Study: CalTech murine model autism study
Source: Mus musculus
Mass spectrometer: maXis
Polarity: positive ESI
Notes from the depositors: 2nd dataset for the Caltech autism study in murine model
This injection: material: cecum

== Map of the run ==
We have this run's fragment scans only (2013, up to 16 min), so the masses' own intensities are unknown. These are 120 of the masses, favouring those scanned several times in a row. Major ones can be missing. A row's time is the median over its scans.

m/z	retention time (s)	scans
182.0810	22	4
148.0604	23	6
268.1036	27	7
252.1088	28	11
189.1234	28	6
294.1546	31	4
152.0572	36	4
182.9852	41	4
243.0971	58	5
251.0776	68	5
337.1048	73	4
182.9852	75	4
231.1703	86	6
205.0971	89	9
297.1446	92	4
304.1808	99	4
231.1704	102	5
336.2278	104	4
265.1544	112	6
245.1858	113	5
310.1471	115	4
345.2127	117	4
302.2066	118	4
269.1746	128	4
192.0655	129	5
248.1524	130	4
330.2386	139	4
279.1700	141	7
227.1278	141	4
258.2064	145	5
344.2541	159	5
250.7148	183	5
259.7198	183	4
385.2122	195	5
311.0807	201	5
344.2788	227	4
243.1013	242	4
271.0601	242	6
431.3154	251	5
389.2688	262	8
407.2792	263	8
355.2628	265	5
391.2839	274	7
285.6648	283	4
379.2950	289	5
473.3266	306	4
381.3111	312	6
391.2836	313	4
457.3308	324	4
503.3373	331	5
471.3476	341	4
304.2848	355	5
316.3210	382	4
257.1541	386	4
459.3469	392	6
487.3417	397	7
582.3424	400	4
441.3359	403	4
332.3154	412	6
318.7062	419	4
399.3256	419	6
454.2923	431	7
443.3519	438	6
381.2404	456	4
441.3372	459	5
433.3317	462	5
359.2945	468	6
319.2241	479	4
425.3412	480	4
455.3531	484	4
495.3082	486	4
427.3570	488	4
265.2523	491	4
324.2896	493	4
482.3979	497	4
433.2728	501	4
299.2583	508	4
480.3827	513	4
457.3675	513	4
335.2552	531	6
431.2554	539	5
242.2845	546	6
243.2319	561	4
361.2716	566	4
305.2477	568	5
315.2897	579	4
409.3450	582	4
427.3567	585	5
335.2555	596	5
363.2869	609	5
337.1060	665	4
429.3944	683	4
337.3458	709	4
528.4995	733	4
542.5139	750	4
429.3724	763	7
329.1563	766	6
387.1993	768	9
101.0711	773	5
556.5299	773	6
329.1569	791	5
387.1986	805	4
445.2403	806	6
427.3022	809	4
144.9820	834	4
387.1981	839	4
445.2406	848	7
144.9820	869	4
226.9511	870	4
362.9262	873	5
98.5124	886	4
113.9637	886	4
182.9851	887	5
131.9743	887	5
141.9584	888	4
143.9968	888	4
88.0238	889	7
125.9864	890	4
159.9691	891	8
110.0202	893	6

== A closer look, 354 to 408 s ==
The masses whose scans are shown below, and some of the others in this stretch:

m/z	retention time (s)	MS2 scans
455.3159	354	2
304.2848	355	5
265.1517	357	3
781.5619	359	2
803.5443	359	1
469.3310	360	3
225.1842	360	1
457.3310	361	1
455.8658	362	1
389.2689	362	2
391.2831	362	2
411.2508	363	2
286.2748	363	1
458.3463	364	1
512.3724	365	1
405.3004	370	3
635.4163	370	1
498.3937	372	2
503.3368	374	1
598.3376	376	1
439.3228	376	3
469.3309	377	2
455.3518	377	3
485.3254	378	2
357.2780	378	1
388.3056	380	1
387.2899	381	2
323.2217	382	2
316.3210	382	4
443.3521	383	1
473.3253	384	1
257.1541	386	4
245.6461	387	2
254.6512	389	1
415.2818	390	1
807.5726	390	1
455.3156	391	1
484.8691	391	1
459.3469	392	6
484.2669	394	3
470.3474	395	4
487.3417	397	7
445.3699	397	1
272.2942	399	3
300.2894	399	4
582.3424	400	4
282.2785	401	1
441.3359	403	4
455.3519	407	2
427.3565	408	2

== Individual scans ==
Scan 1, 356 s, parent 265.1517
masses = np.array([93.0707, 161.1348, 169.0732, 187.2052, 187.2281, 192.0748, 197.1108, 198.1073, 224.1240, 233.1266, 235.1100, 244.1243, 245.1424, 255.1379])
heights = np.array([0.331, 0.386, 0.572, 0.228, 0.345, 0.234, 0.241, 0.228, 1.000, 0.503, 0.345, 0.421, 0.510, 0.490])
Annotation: Mass differences fit CH4O to 233.1266. Low-mass fragments fit 93.0707 C7H9+.

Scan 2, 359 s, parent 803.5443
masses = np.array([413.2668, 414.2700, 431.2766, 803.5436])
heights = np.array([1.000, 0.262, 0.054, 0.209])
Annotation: The ion is C48H76NaO8+. Class: Steroids and steroid derivatives.

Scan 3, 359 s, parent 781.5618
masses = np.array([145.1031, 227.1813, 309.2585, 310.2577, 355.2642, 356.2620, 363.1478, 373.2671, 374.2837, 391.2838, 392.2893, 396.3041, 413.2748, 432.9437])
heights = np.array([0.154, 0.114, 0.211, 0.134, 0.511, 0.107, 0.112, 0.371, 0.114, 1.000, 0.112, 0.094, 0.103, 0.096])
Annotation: The ion is C48H77O8+.
Peak assignments: 391.2838 = C24H39O4+; 355.2642 = C24H35O2+; 309.2585 = C23H33+

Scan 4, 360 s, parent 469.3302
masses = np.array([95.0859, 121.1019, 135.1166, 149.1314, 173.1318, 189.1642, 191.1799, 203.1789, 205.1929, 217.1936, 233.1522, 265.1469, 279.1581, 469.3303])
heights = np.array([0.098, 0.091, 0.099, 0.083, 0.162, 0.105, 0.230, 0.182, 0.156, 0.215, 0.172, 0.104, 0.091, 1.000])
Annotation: Tentative composition C30H45O4+.
Peak assignments: 469.3303 = C30H45O4+ (precursor); 279.1581 = C16H23O4+; 233.1522 = C15H21O2+; 217.1936 = C16H25+; 205.1929 = C15H25+; 203.1789 = C15H23+; 191.1799 = C14H23+; 189.1642 = C14H21+; 173.1318 = C13H17+; 149.1314 = C11H17+; 135.1166 = C10H15+; 121.1019 = C9H13+; 95.0859 = C7H11+

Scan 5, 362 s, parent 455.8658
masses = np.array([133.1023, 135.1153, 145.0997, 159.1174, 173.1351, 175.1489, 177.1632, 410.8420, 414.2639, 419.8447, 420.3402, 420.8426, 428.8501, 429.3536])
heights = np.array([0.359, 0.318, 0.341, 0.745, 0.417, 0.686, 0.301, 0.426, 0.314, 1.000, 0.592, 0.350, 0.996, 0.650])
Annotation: Mass differences fit 2 H2O to 419.8447, CH3NO to 410.8420. Low-mass fragments fit 159.1174 C12H15+.

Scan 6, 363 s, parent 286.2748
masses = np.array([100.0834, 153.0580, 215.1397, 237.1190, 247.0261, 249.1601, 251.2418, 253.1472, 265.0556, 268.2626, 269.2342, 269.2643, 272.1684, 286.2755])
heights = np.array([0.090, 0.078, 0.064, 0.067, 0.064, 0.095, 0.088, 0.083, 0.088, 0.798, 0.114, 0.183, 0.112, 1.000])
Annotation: The ion is C17H36NO2+.

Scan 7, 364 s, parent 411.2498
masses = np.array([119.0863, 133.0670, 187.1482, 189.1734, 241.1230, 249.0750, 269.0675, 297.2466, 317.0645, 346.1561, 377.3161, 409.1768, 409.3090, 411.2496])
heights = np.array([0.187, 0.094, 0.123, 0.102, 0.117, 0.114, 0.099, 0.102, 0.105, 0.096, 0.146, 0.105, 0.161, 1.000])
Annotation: Tentative composition C24H36NaO4+. This scan alone may not settle the call.

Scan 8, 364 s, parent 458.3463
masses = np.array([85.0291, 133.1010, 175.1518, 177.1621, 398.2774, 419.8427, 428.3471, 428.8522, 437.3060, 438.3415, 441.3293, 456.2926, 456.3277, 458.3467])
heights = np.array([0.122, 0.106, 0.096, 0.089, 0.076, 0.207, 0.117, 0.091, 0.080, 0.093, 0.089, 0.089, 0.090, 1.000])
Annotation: Mass differences fit HF to 438.3415. Low-mass fragments fit 133.1010 C10H13+, 85.0291 C4H5O2+.

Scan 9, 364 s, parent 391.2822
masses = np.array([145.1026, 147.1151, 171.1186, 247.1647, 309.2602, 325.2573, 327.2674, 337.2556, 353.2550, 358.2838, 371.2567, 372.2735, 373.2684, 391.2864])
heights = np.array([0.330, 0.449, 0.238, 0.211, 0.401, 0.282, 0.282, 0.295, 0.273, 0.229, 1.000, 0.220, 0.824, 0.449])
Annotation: The ion is C24H39O4+. This scan alone may not settle the call.

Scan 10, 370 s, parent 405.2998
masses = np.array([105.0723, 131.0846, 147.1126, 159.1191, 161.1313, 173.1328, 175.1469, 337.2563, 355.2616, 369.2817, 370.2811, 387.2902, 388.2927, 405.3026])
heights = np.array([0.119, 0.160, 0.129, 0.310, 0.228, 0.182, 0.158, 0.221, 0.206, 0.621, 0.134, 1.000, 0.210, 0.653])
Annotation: Likely formula C25H40O4 ([M+H]+, ion C25H41O4+). Class: Steroids and steroid derivatives.
Peak assignments: 405.3026 = C25H41O4+ (precursor); 387.2902 = C25H39O3+; 355.2616 = C24H35O2+; 175.1469 = C13H19+; 173.1328 = C13H17+; 161.1313 = C12H17+; 131.0846 = C10H11+

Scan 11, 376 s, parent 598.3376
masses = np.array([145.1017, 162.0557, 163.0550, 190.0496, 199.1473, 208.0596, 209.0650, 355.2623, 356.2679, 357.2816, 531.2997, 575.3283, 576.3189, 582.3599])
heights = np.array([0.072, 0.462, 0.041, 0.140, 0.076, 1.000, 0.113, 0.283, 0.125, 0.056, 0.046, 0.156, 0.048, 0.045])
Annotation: Low-mass fragments fit 145.1017 C11H13+. Ranked ion formulas (unconfirmed): C34H48NO8+ 0.26; C27H53NO11P+ 0.08.

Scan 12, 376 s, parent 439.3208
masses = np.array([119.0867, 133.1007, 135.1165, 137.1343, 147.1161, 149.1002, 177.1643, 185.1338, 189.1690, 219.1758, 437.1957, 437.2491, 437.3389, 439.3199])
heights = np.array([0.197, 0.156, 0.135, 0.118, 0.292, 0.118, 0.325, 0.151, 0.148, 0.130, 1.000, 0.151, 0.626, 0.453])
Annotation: Tentative composition C29H43O3+.

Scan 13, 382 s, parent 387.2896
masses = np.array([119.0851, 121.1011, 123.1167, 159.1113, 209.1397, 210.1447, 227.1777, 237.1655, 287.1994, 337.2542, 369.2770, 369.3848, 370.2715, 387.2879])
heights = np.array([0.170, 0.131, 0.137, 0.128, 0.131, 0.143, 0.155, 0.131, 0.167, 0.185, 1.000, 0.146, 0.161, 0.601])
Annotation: The ion is C25H39O3+.
Peak assignments: 387.2879 = C25H39O3+ (precursor); 369.2770 = C25H37O2+; 337.2542 = C24H33O+; 287.1994 = C19H27O2+; 227.1777 = C17H23+; 123.1167 = C9H15+; 121.1011 = C9H13+; 119.0851 = C9H11+

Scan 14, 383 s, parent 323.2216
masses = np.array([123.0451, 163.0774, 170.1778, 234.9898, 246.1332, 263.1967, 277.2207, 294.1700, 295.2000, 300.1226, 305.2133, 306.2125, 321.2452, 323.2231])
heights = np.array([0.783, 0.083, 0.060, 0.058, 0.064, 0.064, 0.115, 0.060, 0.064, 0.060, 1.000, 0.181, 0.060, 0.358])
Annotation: Likely formula C19H30O4 ([M+H]+, ion C19H31O4+).

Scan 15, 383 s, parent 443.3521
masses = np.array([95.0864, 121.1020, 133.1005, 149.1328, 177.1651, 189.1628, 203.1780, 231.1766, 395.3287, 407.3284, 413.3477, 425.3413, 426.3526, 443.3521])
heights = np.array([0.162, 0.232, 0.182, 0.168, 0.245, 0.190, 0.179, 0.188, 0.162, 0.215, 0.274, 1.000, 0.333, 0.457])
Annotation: The ion is C29H47O3+.
Peak assignments: 443.3521 = C29H47O3+ (precursor); 425.3413 = C29H45O2+; 407.3284 = C29H43O+; 395.3287 = C28H43O+; 203.1780 = C15H23+; 189.1628 = C14H21+; 149.1328 = C11H17+; 133.1005 = C10H13+; 121.1020 = C9H13+; 95.0864 = C7H11+
Possible structures for C29H46O3 [M+H]+ (probability): CC1(C)CCC2C(=O)CC3(C)C(=CCC4C5(C)CCC(O)C(C)(CO)C5CCC43C)C2C1 (in silico) (8%); CC1CCC23COC4(CCC5C6(C)CCC(O)C(C)(C)C6CCC5(C)C4(C)CC2=O)C3C1 (4%); not listed (88%)

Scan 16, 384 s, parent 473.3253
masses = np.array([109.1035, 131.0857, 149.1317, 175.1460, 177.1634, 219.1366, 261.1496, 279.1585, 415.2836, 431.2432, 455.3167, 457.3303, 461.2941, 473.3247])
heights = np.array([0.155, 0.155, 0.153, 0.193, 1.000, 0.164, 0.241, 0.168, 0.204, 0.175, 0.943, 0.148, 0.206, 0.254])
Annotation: Tentative composition C29H45O5+.
Peak assignments: 473.3247 = C29H45O5+ (precursor); 455.3167 = C29H43O4+; 415.2836 = C26H39O4+; 279.1585 = C16H23O4+; 261.1496 = C16H21O3+; 219.1366 = C14H19O2+; 177.1634 = C13H21+; 149.1317 = C11H17+; 131.0857 = C10H11+

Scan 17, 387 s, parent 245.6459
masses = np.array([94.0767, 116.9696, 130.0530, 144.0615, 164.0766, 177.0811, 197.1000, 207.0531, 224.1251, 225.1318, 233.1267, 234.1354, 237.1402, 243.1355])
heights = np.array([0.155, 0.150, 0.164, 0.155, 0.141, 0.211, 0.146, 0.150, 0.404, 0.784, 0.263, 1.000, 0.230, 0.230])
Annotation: No annotation.

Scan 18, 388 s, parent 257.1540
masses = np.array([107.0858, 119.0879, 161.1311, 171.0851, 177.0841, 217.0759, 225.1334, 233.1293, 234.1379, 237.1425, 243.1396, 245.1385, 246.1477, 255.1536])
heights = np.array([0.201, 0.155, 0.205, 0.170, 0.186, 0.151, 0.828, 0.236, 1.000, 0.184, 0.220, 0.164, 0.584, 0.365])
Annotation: Low-mass fragments fit 107.0858 C8H11+.

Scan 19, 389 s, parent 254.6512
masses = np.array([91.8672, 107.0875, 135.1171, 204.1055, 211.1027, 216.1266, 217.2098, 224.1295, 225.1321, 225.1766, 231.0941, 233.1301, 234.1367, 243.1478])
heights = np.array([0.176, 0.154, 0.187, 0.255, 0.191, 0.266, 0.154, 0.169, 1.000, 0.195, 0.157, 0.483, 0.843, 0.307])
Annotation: Unknown.

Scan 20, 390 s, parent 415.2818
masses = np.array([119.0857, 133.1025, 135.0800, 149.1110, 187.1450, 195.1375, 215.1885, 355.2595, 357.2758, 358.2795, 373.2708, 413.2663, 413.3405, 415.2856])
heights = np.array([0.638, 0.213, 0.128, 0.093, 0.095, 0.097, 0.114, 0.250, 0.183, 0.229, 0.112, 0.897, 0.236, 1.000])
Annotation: Mass differences fit C2H2O to 373.2708, C2H4O2 to 355.2595. Low-mass fragments fit 119.0857 C9H11+.

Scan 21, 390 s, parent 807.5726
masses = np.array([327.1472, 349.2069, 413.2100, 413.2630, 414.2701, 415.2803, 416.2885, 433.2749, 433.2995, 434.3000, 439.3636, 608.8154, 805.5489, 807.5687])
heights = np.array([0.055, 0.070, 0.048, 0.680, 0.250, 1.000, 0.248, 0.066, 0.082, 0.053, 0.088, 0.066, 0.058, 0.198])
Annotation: The ion is C48H80NaO8+.
Peak assignments: 807.5687 = C48H80NaO8+ (precursor); 413.2630 = C24H38NaO4+

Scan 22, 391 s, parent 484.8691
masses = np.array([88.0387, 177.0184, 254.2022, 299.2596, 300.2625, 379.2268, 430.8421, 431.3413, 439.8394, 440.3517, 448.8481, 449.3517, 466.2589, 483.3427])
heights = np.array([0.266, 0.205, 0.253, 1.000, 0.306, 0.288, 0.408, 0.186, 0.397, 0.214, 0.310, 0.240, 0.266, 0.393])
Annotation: Mass differences fit 2 H2O to 448.8481. Low-mass fragments fit 88.0387 C3H6NO2+.

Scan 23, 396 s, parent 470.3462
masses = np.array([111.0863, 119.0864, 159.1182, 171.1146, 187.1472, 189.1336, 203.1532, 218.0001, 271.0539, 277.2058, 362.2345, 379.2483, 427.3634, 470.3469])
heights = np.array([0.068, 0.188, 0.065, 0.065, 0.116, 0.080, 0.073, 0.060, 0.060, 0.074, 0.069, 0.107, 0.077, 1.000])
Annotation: Tentative composition C26H48NO6+. This scan alone may not settle the call.

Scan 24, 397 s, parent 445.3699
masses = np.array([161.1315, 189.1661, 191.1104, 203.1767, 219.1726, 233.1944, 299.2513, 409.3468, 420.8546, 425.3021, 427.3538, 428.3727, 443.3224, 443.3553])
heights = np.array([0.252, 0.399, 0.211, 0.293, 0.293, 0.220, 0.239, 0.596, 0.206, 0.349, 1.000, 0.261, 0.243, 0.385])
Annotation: Tentative composition C29H49O3+. Another ion of the same compound would help confirm this. Some main peaks are unassigned, so the spectrum may be mixed.

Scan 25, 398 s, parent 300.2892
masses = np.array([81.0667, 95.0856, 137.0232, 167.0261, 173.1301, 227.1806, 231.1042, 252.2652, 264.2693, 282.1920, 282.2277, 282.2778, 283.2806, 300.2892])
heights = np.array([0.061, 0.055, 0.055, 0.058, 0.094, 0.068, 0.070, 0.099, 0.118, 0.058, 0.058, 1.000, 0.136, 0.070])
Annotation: Likely formula C18H37NO2 ([M+H]+, ion C18H38NO2+).
Peak assignments: 300.2892 = C18H38NO2+ (precursor); 282.2778 = C18H36NO+; 264.2693 = C18H34N+; 95.0856 = C7H11+

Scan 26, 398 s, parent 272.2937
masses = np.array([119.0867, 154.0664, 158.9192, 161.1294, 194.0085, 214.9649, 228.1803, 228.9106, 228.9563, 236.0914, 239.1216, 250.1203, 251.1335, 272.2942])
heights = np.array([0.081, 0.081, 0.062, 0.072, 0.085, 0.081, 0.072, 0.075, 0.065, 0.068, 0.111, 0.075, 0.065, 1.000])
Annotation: Tentative composition C17H38NO+. This scan alone may not settle the call.

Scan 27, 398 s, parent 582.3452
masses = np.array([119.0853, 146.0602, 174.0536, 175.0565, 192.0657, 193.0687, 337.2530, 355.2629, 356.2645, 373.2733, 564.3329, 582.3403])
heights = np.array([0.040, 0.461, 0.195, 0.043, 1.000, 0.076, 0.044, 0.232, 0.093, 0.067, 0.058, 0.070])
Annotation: Likely formula C34H47NO7 ([M+H]+, ion C34H48NO7+). Class: Steroids and steroid derivatives. This scan alone may not settle the call.
Peak assignments: 582.3403 = C34H48NO7+ (precursor); 564.3329 = C34H46NO6+; 373.2733 = C24H37O3+; 355.2629 = C24H35O2+; 337.2530 = C24H33O+; 192.0657 = C10H10NO3+; 174.0536 = C10H8NO2+; 146.0602 = C9H8NO+; 119.0853 = C9H11+
Possible structures for C34H47NO7 [M+H]+ (probability): CC(CCC(=O)O)C1CCC2C3C(O)CC4CC(OC(=O)CC5C(=O)Nc6ccccc65)CCC4(C)C3CC(O)C12C (in silico) (13%); not listed (87%)

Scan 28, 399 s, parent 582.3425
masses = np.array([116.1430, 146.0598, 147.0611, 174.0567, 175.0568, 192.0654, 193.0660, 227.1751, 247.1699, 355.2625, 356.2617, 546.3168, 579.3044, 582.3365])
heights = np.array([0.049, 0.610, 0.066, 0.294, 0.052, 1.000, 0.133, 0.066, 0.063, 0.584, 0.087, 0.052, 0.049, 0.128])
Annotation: Likely formula C34H47NO7 ([M+H]+, ion C34H48NO7+). This scan alone may not settle the call.
Peak assignments: 582.3365 = C34H48NO7+ (precursor); 546.3168 = C34H44NO5+; 355.2625 = C24H35O2+; 247.1699 = C16H23O2+; 192.0654 = C10H10NO3+; 146.0598 = C9H8NO+; 116.1430 = C7H18N+
Possible structures for C34H47NO7 [M+H]+ (probability): CC(CCC(=O)O)C1CCC2C3C(O)CC4CC(OC(=O)CC5C(=O)Nc6ccccc65)CCC4(C)C3CC(O)C12C (in silico) (18%); not listed (82%)

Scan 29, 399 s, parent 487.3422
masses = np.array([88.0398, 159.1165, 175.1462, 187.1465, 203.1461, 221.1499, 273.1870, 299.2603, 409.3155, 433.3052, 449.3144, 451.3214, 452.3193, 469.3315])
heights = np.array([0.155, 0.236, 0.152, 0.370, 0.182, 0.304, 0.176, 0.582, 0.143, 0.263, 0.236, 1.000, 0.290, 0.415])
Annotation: The ion is C30H47O5+.

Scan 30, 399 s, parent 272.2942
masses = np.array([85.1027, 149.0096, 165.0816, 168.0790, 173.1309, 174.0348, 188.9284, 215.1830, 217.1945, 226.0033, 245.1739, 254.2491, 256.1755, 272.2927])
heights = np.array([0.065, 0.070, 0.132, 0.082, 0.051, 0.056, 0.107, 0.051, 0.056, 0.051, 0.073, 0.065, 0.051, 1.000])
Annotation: Tentative composition C17H38NO+. This scan alone may not settle the call.

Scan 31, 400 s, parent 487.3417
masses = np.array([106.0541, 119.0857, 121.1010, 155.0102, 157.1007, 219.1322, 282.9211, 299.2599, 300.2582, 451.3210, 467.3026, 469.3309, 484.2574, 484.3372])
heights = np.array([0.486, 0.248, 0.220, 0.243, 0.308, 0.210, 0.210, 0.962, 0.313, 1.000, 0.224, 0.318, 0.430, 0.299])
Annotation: The ion is C30H47O5+.

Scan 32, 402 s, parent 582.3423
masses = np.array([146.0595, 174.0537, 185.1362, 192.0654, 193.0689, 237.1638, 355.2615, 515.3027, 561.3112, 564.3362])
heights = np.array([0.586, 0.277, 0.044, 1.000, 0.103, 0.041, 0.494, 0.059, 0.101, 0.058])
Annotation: Likely formula C34H47NO7 ([M+H]+, ion C34H48NO7+).
Peak assignments: 355.2615 = C24H35O2+; 237.1638 = C18H21+; 192.0654 = C10H10NO3+; 174.0537 = C10H8NO2+; 146.0595 = C9H8NO+
Possible structures for C34H47NO7 [M+H]+ (probability): CC(CCC(=O)O)C1CCC2C3C(O)CC4CC(OC(=O)CC5C(=O)Nc6ccccc65)CCC4(C)C3CC(O)C12C (in silico) (22%); not listed (78%)

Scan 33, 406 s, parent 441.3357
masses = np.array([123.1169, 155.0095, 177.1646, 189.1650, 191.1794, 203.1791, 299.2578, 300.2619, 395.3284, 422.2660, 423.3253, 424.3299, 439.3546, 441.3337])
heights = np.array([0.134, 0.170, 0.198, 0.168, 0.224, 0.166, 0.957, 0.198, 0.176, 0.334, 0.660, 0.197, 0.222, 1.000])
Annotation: The ion is C29H45O3+.
Peak assignments: 441.3337 = C29H45O3+ (precursor); 423.3253 = C29H43O2+; 395.3284 = C28H43O+; 299.2578 = C18H35O3+; 203.1791 = C15H23+; 191.1794 = C14H23+; 189.1650 = C14H21+; 177.1646 = C13H21+; 123.1169 = C9H15+

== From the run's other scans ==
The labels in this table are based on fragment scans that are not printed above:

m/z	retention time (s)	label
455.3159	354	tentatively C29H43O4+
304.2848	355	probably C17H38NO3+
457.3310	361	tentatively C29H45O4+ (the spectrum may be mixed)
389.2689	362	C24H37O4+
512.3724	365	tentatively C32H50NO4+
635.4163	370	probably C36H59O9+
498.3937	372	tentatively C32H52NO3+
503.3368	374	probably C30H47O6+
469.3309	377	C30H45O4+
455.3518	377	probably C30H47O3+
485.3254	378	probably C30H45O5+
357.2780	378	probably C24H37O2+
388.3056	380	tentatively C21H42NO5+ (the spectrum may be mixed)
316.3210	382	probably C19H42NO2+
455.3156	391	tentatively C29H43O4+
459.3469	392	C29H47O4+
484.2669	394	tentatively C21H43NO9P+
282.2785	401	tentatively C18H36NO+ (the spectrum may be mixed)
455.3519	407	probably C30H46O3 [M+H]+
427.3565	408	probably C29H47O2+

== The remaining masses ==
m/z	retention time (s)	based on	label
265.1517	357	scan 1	unlabelled
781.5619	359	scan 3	C48H77O8+
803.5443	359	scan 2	C48H76NaO8+
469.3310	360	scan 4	tentatively C30H45O4+
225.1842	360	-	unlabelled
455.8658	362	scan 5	unlabelled
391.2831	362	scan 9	probably C24H39O4+
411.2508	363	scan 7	tentatively C24H36NaO4+
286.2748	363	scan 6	probably C17H36NO2+
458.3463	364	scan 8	unlabelled
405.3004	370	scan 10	probably C25H40O4 [M+H]+
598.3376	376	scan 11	unlabelled
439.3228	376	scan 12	tentatively C29H43O3+
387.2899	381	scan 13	C25H39O3+
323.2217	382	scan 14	probably C19H30O4 [M+H]+
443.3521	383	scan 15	C29H47O3+
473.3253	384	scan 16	tentatively C29H45O5+
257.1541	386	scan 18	unlabelled
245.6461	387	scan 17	unlabelled
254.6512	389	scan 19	unlabelled
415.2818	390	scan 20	unlabelled
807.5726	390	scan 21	C48H80NaO8+
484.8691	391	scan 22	unlabelled
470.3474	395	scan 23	tentatively C26H48NO6+
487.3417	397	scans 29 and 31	probably C30H47O5+
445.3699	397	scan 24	tentatively C29H49O3+ (the spectrum may be mixed)
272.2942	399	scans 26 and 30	tentatively C17H38NO+
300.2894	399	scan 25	probably C18H37NO2 [M+H]+
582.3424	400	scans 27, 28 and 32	probably C34H47NO7 [M+H]+
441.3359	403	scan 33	C29H45O3+